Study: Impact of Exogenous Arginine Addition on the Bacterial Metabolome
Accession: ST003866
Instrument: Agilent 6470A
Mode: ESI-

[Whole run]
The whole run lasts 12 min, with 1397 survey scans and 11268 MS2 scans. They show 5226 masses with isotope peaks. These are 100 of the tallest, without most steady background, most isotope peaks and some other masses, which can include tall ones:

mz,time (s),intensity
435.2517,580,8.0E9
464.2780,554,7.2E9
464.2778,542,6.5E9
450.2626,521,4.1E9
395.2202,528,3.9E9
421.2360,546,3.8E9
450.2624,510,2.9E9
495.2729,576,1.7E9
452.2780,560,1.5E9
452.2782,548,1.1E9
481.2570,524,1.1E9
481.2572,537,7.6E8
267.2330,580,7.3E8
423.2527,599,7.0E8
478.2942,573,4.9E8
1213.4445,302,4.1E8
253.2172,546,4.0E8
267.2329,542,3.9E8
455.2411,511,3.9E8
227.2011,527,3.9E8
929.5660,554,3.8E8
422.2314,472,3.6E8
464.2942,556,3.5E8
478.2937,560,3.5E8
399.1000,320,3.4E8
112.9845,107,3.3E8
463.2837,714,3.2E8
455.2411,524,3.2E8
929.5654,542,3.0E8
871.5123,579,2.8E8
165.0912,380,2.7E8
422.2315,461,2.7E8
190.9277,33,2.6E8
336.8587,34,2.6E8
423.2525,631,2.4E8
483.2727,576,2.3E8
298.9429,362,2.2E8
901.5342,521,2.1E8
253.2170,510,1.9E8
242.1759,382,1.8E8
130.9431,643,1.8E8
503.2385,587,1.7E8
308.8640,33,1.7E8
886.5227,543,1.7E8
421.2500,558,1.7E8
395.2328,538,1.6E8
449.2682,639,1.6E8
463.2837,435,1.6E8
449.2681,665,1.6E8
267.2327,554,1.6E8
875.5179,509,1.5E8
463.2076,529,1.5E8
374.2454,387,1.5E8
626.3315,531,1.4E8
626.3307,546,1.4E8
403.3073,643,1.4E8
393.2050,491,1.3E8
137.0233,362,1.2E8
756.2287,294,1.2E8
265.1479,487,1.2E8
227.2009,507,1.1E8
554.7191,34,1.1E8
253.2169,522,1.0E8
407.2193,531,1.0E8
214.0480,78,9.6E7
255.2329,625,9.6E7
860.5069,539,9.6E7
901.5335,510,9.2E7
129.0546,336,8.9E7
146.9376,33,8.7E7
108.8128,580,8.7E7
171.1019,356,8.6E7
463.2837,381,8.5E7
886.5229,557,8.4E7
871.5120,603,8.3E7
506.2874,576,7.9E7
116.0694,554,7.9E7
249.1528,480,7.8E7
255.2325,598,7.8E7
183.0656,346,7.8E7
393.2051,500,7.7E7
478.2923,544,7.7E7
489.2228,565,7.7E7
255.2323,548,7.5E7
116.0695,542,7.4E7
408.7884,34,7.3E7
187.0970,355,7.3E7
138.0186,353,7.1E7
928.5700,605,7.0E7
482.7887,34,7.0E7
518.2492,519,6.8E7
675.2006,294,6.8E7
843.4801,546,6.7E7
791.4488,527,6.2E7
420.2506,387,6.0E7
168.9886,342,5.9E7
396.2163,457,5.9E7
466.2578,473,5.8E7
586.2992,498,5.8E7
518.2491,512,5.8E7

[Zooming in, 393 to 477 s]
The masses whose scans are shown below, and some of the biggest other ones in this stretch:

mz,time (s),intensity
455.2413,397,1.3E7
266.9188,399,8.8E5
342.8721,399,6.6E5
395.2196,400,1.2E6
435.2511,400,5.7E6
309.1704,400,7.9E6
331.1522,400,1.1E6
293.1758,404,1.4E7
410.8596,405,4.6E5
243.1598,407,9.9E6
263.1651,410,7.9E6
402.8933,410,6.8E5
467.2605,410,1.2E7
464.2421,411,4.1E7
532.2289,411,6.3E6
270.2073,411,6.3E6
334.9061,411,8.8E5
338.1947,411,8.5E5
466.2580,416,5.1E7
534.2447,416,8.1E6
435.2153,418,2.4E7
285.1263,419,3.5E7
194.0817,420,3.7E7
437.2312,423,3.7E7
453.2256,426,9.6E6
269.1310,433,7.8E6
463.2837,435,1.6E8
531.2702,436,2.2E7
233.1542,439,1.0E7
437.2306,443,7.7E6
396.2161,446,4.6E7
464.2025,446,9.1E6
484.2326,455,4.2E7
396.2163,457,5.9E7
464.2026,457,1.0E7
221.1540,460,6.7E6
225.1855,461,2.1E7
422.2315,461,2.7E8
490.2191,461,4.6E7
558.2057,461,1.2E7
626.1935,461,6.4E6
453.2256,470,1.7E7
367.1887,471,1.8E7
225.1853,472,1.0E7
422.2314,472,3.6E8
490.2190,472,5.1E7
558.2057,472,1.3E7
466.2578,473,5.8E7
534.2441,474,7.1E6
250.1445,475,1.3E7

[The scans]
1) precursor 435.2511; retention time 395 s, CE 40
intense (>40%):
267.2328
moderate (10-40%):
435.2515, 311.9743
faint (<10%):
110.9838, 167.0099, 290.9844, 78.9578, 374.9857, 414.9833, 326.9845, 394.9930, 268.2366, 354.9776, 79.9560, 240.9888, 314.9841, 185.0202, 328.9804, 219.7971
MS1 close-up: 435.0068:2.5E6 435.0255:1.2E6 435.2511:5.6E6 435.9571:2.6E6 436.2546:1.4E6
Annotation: Likely formula C21H41O7P ([M-H]-, ion C21H40O7P-). (p = 0.94).
Ranked candidates for C21H41O7P [M-H]-:
  CCCCCCCC=CCCCCCCCC(=O)OCC(O)COP(=O)(O)OC (in silico) 0.13
  none of these 0.87
Peak formulas, by exact mass:
  78.9578: O3P-
  110.9838: CH4O4P-
  167.0099: C4H8O5P-
  267.2328: C17H31O2-
  435.2515: precursor

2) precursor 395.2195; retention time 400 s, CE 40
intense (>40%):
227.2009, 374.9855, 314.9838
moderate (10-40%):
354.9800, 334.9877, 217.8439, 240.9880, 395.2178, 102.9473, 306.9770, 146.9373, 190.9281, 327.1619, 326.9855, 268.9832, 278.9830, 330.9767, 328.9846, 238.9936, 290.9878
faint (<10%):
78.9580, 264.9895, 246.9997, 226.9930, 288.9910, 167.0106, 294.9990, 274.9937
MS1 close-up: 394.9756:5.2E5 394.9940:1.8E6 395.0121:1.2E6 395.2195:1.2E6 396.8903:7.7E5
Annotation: Likely formula C18H37O7P ([M-H]-, ion C18H36O7P-). Much of the strong signal is not assigned to this ion. The spectrum may be mixed.

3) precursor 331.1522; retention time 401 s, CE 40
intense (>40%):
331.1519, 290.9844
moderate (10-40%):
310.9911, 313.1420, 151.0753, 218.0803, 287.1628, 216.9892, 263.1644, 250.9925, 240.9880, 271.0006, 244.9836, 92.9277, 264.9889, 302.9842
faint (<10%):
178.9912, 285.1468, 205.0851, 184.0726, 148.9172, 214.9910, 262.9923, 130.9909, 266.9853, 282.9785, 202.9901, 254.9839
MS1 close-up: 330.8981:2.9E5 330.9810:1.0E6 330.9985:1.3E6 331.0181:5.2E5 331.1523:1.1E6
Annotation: The ion is C17H24NaO5-. Another ion of the same compound would help confirm this. The spectrum may be mixed.

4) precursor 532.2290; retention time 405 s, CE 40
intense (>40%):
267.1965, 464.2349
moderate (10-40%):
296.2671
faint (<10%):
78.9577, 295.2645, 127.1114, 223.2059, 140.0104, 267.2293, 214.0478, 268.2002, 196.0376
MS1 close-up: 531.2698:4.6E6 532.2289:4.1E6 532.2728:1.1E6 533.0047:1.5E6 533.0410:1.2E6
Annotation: Likely the lipid PE 16:1 (C21H40NO8P, [M-H+HCOONa]-). Another ion of the same compound would help confirm this. (p = 0.81).
Peak formulas, by exact mass:
  78.9577: O3P-
  267.1965: C16H27O3-
  295.2645: C19H35O2-

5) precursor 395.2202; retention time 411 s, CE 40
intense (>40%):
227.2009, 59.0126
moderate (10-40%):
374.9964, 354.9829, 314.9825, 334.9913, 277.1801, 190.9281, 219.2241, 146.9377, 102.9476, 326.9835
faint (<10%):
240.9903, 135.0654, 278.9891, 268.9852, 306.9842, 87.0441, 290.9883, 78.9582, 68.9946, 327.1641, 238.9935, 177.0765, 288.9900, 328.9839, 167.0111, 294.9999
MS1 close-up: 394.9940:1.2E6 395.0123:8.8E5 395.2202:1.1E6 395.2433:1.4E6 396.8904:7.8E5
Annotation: Likely formula C18H37O7P ([M-H]-, ion C18H36O7P-). (p = 0.90). Class: Glycerophospholipids.
Ranked candidates for C18H37O7P [M-H]-:
  (2-methoxy-3-phosphonooxypropyl) tetradecanoate, CCCCCCCCCCCCCC(=O)OCC(COP(=O)(O)O)OC 0.11
  CCCCCCCCCCCCCC(=O)OCC(O)COP(=O)(O)OC (in silico) 0.09
  CCCCCCCCCCCCCC(=O)OC(CO)COP(=O)(O)OC (in silico) 0.03
  none of these 0.77
Peak formulas, by exact mass:
  59.0126: C2H3O2-
  78.9582: O3P-
  87.0441: C4H7O2-
  135.0654: C5H11O4-
  167.0111: C4H8O5P-
  227.2009: C14H27O2-
  277.1801: C17H25O3-

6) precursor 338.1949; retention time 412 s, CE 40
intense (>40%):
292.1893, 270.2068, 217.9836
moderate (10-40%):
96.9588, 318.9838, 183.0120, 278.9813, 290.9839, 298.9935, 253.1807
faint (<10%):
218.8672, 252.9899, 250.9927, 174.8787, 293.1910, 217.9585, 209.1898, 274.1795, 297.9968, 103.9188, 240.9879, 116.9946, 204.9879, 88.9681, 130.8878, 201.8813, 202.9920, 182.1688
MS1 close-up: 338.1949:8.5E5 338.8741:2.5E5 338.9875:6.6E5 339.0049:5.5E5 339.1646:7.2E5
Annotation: Tentative composition C16H29NNaO5-. Another ion of the same compound would help confirm this. Much of the strong signal is not assigned to this ion.

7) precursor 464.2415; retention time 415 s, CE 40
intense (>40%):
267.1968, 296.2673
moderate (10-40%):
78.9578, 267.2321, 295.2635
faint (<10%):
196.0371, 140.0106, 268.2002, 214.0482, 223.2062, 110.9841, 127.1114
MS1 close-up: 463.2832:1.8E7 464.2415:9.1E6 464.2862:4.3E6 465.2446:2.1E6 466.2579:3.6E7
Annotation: Appears at about the same time as scan 4, and together they fit one molecule, C21H40NO8P, as [M-H+HCOONa]- there and [M-H]- here. Likely the lipid PE 16:1 (C21H40NO8P, [M-H]-). (p = 0.88).
Peak formulas, by exact mass:
  78.9578: O3P-
  140.0106: C2H7NO4P-
  196.0371: C5H11NO5P-
  267.1968: C16H27O3-
  267.2321: C17H31O2-
  295.2635: C19H35O2-

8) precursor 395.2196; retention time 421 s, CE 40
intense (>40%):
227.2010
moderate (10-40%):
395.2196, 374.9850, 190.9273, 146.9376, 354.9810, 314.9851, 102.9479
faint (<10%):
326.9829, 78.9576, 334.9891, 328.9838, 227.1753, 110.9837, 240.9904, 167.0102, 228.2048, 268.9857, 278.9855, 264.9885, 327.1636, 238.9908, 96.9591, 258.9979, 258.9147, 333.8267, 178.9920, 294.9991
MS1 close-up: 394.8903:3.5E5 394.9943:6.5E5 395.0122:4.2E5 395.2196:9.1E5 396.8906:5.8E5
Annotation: Likely formula C18H37O7P ([M-H]-, ion C18H36O7P-). (p = 0.94). Class: Glycerophospholipids.
Ranked candidates for C18H37O7P [M-H]-:
  (2-methoxy-3-phosphonooxypropyl) tetradecanoate, CCCCCCCCCCCCCC(=O)OCC(COP(=O)(O)O)OC 0.11
  CCCCCCCCCCCCCC(=O)OCC(O)COP(=O)(O)OC (in silico) 0.09
  CCCCCCCCCCCCCC(=O)OC(CO)COP(=O)(O)OC (in silico) 0.03
  none of these 0.77
Peak formulas, by exact mass:
  78.9576: O3P-
  110.9837: CH4O4P-
  227.2010: C14H27O2-
  395.2196: precursor

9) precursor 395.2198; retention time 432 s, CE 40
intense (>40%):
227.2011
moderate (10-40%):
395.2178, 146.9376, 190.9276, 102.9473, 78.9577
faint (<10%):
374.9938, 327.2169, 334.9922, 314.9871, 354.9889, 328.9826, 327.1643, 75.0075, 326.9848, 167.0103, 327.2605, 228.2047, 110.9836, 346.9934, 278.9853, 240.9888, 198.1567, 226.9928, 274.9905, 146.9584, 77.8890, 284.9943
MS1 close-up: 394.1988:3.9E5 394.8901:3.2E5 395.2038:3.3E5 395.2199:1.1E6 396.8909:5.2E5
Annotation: Likely formula C18H37O7P ([M-H]-, ion C18H36O7P-). (p = 0.93).
Ranked candidates for C18H37O7P [M-H]-:
  (2-methoxy-3-phosphonooxypropyl) tetradecanoate, CCCCCCCCCCCCCC(=O)OCC(COP(=O)(O)O)OC 0.11
  CCCCCCCCCCCCCC(=O)OCC(O)COP(=O)(O)OC (in silico) 0.09
  CCCCCCCCCCCCCC(=O)OC(CO)COP(=O)(O)OC (in silico) 0.03
  none of these 0.77
Peak formulas, by exact mass:
  75.0075: C2H3O3-
  78.9577: O3P-
  167.0103: C4H8O5P-
  227.2011: C14H27O2-
  395.2178: precursor

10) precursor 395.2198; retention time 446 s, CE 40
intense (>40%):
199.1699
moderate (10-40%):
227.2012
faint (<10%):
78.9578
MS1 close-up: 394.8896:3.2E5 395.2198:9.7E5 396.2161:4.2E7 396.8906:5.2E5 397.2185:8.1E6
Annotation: Likely formula C18H37O7P ([M-H]-, ion C18H36O7P-). (p = 0.89). Class: Glycerophospholipids. A better scan would help confirm this.
Ranked candidates for C18H37O7P [M-H]-:
  (2-methoxy-3-phosphonooxypropyl) tetradecanoate, CCCCCCCCCCCCCC(=O)OCC(COP(=O)(O)O)OC 0.07
  CCCCCCCCCCCCCC(=O)OCC(O)COP(=O)(O)OC (in silico) 0.04
  none of these 0.89
Peak formulas, by exact mass:
  199.1699: C12H23O2-
  227.2012: C14H27O2-

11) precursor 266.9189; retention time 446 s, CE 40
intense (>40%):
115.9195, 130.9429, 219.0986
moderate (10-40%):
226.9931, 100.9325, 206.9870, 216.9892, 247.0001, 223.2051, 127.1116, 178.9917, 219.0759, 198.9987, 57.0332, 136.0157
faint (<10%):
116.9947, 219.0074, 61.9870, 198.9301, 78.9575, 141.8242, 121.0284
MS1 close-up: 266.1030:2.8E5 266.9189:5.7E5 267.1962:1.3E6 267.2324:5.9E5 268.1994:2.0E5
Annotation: Reads as metal adduct ion. (p = 0.61) The spectrum may be mixed.

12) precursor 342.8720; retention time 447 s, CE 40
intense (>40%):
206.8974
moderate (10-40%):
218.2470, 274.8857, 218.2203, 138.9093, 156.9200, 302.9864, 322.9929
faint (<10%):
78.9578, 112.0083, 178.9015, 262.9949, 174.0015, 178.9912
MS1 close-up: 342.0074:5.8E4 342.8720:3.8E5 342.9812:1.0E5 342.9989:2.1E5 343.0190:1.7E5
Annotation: Reads as inorganic or metal-containing ion. (p = 0.80) The spectrum may be mixed.

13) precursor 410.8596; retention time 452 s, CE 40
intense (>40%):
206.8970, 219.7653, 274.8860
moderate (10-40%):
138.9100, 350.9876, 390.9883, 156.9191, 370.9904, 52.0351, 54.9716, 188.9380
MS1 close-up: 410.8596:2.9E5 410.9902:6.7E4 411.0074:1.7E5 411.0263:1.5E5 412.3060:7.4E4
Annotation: Reads as inorganic or metal-containing ion. (p = 0.80) The spectrum may be mixed.

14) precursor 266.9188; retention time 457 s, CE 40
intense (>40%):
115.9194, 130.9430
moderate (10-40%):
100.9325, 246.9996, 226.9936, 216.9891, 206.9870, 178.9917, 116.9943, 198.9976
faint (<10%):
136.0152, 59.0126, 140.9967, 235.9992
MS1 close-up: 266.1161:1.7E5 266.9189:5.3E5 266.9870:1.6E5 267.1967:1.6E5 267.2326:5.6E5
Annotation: Reads as metal adduct ion. (p = 0.61) The spectrum may be mixed.

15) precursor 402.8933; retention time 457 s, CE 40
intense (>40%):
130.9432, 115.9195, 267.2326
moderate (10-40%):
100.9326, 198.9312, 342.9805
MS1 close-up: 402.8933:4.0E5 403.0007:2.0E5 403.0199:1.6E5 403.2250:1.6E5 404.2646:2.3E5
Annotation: Reads as inorganic or metal-containing ion. (p = 0.80) The spectrum may be mixed.

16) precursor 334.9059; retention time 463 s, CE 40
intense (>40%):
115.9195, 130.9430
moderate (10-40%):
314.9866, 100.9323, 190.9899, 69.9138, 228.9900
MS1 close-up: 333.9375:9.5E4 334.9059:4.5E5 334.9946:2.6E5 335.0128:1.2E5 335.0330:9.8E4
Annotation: Reads as inorganic or metal-containing ion. (p = 0.80) The spectrum may be mixed.

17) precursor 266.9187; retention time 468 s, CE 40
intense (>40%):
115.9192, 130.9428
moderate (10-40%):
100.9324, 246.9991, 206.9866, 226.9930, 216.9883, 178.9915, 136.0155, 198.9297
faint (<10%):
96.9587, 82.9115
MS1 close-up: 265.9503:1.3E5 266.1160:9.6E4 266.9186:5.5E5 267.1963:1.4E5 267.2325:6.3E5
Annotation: Reads as metal adduct ion. (p = 0.61) The spectrum may be mixed.

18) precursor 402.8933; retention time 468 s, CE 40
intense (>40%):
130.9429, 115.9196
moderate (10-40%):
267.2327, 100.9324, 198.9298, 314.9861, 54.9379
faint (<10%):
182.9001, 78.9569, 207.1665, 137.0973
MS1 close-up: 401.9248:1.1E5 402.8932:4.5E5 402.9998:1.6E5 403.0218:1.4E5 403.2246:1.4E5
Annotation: Reads as inorganic or metal-containing ion. (p = 0.80) The spectrum may be mixed.

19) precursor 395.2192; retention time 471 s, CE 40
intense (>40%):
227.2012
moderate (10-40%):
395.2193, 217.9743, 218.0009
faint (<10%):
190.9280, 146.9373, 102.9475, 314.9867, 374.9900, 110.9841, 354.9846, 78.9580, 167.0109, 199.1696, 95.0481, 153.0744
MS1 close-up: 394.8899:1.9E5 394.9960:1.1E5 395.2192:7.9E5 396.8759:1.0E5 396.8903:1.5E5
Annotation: Likely formula C18H37O7P ([M-H]-, ion C18H36O7P-). A better scan would help confirm this. (p = 0.89).
Ranked candidates for C18H37O7P [M-H]-:
  (2-methoxy-3-phosphonooxypropyl) tetradecanoate, CCCCCCCCCCCCCC(=O)OCC(COP(=O)(O)O)OC 0.07
  CCCCCCCCCCCCCC(=O)OCC(O)COP(=O)(O)OC (in silico) 0.04
  none of these 0.89
Peak formulas, by exact mass:
  78.9580: O3P-
  110.9841: CH4O4P-
  167.0109: C4H8O5P-
  227.2012: C14H27O2-
  395.2193: precursor

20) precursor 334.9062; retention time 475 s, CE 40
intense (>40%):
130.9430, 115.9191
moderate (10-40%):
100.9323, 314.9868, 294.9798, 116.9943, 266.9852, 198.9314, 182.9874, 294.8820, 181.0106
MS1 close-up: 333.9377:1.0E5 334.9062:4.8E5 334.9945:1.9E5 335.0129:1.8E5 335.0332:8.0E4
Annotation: Reads as inorganic or metal-containing ion. (p = 0.80) The spectrum may be mixed.

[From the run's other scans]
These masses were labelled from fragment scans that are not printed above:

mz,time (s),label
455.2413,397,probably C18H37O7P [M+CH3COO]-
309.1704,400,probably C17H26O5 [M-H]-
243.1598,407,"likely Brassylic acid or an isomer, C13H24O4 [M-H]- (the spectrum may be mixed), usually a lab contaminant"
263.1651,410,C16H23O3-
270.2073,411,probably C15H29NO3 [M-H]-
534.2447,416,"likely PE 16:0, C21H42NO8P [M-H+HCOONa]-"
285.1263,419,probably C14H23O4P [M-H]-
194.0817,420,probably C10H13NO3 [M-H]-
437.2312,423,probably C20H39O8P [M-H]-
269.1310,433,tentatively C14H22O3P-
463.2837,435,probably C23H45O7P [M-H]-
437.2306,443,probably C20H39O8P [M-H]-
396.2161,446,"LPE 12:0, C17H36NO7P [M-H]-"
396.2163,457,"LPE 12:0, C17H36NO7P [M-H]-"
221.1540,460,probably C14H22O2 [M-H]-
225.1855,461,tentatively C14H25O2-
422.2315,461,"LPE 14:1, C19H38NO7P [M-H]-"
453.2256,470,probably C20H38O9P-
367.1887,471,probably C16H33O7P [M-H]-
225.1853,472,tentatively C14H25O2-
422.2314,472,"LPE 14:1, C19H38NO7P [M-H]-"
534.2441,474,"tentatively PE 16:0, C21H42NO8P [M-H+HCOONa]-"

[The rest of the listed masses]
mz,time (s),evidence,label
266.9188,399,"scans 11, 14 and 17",probably a metal adduct ion
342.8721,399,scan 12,probably an inorganic or metal-containing ion
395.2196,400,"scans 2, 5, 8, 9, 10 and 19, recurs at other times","probably C18H37O7P [M-H]- (the spectrum may be mixed) (perhaps background, or a peak's tail)"
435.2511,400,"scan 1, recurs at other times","probably C21H41O7P [M-H]- (perhaps background, or a peak's tail)"
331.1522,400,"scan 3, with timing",probably [M+Na-2H]- of the molecule that gives 309.1704 (C17H26O5)
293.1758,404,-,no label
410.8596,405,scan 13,probably an inorganic or metal-containing ion
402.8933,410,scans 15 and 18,probably an inorganic or metal-containing ion
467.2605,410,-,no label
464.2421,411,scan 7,"likely PE 16:1, C21H40NO8P [M-H]-"
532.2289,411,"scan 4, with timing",probably [M-H+HCOONa]- of the molecule that gives 464.2421 (likely PE 16:1)
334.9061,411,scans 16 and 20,probably an inorganic or metal-containing ion
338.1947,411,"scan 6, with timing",probably [M-H+HCOONa]- of the molecule that gives 270.2073 (C15H29NO3)
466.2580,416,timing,probably [M-H]- of the molecule that gives 534.2447 (likely PE 16:0)
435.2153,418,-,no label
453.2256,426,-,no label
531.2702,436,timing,probably [M-H+HCOONa]- of the molecule that gives 463.2837 (C23H45O7P)
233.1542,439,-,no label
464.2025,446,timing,probably [M-H+HCOONa]- of the molecule that gives 396.2161 (LPE 12:0)
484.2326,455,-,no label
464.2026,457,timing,probably [M-H+HCOONa]- of the molecule that gives 396.2163 (LPE 12:0)
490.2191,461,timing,probably [M-H+HCOONa]- of the molecule that gives 422.2315 (LPE 14:1)
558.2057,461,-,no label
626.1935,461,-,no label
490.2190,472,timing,probably [M-H+HCOONa]- of the molecule that gives 422.2314 (LPE 14:1)
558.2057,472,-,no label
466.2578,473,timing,probably [M-H]- of the molecule that gives 534.2441 (tentatively PE 16:0)
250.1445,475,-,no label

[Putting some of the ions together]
- At 400 s, 2 masses probably come from one molecule, C17H26O5: 309.1704 [M-H]- and 331.1522 [M+Na-2H]-.
- At 411 s, 2 masses probably come from one molecule, likely PE 16:1 (C21H40NO8P): 464.2421 [M-H]- and 532.2289 [M-H+HCOONa]-.
- At 411 s, 2 masses probably come from one molecule, C15H29NO3: 270.2073 [M-H]- and 338.1947 [M-H+HCOONa]-.
- At 416 s, 2 masses probably come from one molecule, likely PE 16:0 (C21H42NO8P): 534.2447 [M-H+HCOONa]- and 466.2580 [M-H]-.
- At 435 s, 2 masses probably come from one molecule, C23H45O7P: 463.2837 [M-H]- and 531.2702 [M-H+HCOONa]-.
- At 446 s, 2 masses probably come from one molecule, LPE 12:0 (C17H36NO7P): 396.2161 [M-H]- and 464.2025 [M-H+HCOONa]-.
- At 457 s, 2 masses probably come from one molecule, LPE 12:0 (C17H36NO7P): 396.2163 [M-H]- and 464.2026 [M-H+HCOONa]-.
- At 461 s, 2 masses probably come from one molecule, LPE 14:1 (C19H38NO7P): 422.2315 [M-H]- and 490.2191 [M-H+HCOONa]-.
- At 472 s, 2 masses probably come from one molecule, LPE 14:1 (C19H38NO7P): 422.2314 [M-H]- and 490.2190 [M-H+HCOONa]-.
- At 474 s, 2 masses probably come from one molecule, tentatively PE 16:0 (C21H42NO8P): 534.2441 [M-H+HCOONa]- and 466.2578 [M-H]-.